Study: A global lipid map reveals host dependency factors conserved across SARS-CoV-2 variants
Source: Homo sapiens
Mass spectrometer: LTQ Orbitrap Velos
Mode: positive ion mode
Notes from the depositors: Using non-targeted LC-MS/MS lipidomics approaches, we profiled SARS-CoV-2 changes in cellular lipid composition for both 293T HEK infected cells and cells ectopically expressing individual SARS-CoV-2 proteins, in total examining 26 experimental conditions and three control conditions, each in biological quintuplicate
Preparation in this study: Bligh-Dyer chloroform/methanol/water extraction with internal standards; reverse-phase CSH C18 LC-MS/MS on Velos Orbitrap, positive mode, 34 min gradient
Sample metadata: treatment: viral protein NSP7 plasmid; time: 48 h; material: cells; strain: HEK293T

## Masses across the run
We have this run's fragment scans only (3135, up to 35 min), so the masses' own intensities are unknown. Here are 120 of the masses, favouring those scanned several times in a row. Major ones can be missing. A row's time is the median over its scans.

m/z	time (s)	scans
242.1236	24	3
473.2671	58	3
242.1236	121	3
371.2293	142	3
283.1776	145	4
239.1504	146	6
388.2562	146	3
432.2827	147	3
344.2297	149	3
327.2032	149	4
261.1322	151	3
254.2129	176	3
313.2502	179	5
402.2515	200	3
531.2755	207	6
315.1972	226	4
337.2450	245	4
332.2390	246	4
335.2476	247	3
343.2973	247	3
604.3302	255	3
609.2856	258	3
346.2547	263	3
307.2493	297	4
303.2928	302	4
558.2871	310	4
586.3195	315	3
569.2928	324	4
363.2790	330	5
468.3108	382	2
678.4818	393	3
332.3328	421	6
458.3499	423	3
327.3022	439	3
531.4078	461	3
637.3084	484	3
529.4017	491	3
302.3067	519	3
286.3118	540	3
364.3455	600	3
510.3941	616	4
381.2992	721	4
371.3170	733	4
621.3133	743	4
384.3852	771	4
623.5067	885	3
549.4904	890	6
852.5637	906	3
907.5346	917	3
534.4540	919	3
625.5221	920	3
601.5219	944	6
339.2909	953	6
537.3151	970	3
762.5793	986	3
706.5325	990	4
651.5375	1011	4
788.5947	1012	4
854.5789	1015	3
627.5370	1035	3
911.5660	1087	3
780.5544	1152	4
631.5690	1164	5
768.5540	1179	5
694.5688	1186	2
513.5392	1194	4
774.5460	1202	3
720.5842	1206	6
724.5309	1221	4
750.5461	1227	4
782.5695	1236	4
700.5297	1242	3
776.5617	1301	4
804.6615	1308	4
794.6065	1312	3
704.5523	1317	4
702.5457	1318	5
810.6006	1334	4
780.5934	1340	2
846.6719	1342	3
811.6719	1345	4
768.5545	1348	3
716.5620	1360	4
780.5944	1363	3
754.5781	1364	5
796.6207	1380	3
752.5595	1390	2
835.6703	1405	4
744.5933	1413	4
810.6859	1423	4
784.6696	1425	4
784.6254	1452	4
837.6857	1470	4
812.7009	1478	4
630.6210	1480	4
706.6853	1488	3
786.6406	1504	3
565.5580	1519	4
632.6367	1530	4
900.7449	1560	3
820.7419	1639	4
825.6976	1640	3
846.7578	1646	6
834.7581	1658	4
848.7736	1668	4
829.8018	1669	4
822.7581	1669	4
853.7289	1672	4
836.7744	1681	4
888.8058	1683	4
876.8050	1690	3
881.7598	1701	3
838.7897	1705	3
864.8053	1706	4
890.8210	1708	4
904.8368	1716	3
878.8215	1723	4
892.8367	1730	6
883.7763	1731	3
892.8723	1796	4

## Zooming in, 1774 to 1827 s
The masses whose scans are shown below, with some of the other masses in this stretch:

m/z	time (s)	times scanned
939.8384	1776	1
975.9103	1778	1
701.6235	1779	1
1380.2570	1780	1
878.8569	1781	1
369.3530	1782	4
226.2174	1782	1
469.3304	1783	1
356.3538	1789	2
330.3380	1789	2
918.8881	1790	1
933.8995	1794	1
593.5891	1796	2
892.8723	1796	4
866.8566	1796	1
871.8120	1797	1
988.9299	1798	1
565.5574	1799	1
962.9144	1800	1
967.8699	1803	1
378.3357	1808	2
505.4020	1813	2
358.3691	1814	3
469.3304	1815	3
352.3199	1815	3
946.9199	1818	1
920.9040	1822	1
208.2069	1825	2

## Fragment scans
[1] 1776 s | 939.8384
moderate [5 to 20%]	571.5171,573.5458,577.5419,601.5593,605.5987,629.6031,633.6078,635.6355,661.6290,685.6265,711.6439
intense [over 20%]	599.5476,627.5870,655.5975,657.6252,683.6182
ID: Tentative composition C61H111O6+. A better scan would help confirm this.

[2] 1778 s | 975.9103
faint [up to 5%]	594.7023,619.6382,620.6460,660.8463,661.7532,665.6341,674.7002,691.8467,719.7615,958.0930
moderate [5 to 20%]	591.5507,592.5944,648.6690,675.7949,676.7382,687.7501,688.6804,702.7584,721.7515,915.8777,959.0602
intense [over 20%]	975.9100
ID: The ion is C61H119N2O6+. This ion alone may not settle the call.

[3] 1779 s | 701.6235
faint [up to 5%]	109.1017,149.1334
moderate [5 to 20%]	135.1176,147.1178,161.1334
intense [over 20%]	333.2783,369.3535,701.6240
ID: A weak lead: CE 20:1, C47H82O2, [M+Na]+.
Assigned peaks:
109.1017: C8H13+
135.1176: C10H15+
147.1178: C11H15+
149.1334: C11H17+
161.1334: C12H17+
333.2783: C20H38NaO2+
369.3535: C27H45+
701.6240: C47H82NaO2+ (precursor)

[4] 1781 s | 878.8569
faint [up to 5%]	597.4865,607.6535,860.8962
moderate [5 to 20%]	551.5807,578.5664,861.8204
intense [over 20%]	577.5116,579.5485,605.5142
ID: Tentative composition C56H112NO5+. Much of the strong signal is not assigned to this ion.

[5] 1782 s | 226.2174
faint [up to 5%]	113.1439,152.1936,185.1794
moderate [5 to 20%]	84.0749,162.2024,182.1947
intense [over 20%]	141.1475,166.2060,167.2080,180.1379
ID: Tentative composition C14H28NO+. A better scan would help confirm this. Much of the strong signal is not assigned to this ion.

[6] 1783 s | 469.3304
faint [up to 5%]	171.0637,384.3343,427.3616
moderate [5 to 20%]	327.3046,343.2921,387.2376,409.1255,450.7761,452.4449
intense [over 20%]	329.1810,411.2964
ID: Tentative composition C28H46NaO4+. A better scan would help confirm this. Much of the strong signal is not assigned to this ion.

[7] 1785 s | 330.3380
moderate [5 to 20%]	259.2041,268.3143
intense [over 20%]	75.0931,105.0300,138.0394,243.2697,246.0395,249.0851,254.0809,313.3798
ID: Likely formula C20H40O2 ([M+NH4]+, ion C20H44NO2+). Much of the strong signal is not assigned to this ion.

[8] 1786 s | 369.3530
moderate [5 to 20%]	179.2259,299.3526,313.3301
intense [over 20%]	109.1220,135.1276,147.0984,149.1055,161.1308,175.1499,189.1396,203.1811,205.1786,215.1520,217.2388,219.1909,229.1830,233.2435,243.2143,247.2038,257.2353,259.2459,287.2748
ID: The ion is C27H45+. A better scan would help confirm this. Much of the strong signal is not assigned to this ion.

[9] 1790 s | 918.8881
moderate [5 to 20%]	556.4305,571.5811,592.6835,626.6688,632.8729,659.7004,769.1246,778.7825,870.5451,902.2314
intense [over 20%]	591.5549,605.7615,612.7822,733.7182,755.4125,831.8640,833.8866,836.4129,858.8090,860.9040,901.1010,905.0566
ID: Tentative composition C59H116NO5+.

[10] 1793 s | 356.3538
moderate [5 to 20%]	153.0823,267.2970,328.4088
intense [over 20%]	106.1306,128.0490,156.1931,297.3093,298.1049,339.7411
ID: The ion is C22H46NO2+.

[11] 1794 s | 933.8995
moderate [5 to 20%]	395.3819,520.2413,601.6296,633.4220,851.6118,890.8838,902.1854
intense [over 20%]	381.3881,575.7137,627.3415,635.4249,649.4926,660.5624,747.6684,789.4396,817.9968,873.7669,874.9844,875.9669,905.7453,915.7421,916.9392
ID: Tentative composition C59H117N2O5+. This ion alone may not settle the call.

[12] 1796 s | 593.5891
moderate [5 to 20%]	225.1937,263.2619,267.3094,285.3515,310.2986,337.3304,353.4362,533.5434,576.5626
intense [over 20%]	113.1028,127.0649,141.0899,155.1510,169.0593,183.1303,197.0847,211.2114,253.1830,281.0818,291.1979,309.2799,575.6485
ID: Tentative composition C39H77O3+. A better scan would help confirm this. Much of the strong signal is not assigned to this ion.

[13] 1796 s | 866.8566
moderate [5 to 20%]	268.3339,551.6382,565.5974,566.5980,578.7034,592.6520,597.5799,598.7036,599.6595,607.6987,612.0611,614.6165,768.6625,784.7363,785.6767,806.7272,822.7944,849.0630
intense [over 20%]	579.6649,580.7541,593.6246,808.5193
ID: Tentative composition C55H112NO5+. A better scan would help confirm this.

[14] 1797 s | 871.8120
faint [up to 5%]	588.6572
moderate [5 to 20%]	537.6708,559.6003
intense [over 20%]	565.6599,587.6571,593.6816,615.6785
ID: Tentative composition C55H108NaO5+. This ion alone may not settle the call.

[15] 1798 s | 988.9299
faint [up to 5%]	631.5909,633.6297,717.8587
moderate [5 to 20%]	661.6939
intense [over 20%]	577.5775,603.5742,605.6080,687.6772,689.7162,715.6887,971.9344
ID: Tentative composition C63H122NO6+.

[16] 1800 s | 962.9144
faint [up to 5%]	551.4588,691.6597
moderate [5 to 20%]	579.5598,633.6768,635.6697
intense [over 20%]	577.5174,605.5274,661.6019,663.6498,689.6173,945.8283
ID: The ion is C61H120NO6+.

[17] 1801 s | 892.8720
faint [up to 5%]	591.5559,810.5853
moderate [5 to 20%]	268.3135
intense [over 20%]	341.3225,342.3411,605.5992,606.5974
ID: Tentative composition C57H114NO5+.
Assigned peaks:
341.3225: C25H41+

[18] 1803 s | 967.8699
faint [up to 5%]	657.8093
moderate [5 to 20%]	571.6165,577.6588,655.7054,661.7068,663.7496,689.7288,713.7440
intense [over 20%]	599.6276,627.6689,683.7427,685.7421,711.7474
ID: The ion is C61H116NaO6+. This ion alone may not settle the call.

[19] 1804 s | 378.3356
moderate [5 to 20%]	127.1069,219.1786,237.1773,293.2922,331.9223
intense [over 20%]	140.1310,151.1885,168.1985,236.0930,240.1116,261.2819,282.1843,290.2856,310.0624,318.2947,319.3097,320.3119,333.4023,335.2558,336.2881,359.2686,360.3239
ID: The ion is C22H45NNaO2+. This ion alone may not settle the call. Much of the strong signal is not assigned to this ion.

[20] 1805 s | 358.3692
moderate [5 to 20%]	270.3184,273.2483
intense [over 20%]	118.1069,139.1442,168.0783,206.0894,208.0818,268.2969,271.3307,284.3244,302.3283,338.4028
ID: Tentative composition C22H48NO2+.

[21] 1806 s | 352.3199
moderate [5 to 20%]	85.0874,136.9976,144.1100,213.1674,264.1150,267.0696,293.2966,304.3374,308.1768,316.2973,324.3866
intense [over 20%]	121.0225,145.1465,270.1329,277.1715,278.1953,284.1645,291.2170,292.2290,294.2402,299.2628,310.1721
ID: Tentative composition C20H43NNaO2+. This ion alone may not settle the call. Much of the strong signal is not assigned to this ion.

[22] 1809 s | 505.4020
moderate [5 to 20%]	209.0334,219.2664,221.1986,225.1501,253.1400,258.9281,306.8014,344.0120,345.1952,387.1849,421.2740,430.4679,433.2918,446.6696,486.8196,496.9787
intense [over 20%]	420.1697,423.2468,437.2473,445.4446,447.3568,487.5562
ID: Tentative composition C30H53N2O4+. A better scan would help confirm this. Much of the strong signal is not assigned to this ion.

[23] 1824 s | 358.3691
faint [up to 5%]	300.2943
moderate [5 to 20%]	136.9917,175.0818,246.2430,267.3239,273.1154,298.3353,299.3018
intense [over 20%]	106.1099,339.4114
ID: Tentative composition C22H48NO2+. Much of the strong signal is not assigned to this ion.

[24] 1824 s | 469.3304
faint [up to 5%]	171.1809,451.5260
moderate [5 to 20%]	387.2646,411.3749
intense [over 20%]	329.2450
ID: Tentative composition C28H46NaO4+. A better scan would help confirm this.

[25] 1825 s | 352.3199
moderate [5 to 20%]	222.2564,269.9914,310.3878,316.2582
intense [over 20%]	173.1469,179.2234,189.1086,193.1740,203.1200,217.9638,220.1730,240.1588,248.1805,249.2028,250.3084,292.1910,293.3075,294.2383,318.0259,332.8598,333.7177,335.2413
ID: Tentative composition C20H43NNaO2+. This ion alone may not settle the call. Much of the strong signal is not assigned to this ion.

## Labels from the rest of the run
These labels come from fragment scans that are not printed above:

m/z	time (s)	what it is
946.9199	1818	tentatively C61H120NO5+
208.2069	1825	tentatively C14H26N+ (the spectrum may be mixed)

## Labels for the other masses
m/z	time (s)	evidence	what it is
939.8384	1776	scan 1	tentatively C61H111O6+
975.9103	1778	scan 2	probably C61H119N2O6+
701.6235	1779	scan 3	tentatively CE 20:1, C47H82O2 [M+Na]+
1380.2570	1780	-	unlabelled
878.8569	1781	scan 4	tentatively C56H112NO5+ (the spectrum may be mixed)
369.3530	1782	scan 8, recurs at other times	probably C27H45+ (the spectrum may be mixed) (perhaps background, or a peak's tail)
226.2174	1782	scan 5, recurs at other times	tentatively C14H28NO+ (the spectrum may be mixed) (perhaps background, or a peak's tail)
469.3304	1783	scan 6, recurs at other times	tentatively C28H46NaO4+ (the spectrum may be mixed) (perhaps background, or a peak's tail)
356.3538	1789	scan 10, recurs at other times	probably C22H46NO2+ (perhaps background, or a peak's tail)
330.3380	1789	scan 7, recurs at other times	probably C20H40O2 [M+NH4]+ (the spectrum may be mixed) (perhaps background, or a peak's tail)
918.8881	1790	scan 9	tentatively C59H116NO5+
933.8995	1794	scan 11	tentatively C59H117N2O5+
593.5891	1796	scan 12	tentatively C39H77O3+ (the spectrum may be mixed)
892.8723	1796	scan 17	tentatively C57H114NO5+
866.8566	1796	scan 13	tentatively C55H112NO5+
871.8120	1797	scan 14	tentatively C55H108NaO5+
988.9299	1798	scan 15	tentatively C63H122NO6+
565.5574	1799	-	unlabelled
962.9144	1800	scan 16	probably C61H120NO6+
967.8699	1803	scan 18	probably C61H116NaO6+
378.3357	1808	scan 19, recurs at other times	probably C22H45NNaO2+ (the spectrum may be mixed) (perhaps background, or a peak's tail)
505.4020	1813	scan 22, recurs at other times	tentatively C30H53N2O4+ (the spectrum may be mixed) (perhaps background, or a peak's tail)
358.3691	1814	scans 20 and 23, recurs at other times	tentatively C22H48NO2+ (perhaps background, or a peak's tail)
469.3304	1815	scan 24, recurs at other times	tentatively C28H46NaO4+ (perhaps background, or a peak's tail)
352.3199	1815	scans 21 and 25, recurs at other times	tentatively C20H43NNaO2+ (the spectrum may be mixed) (perhaps background, or a peak's tail)
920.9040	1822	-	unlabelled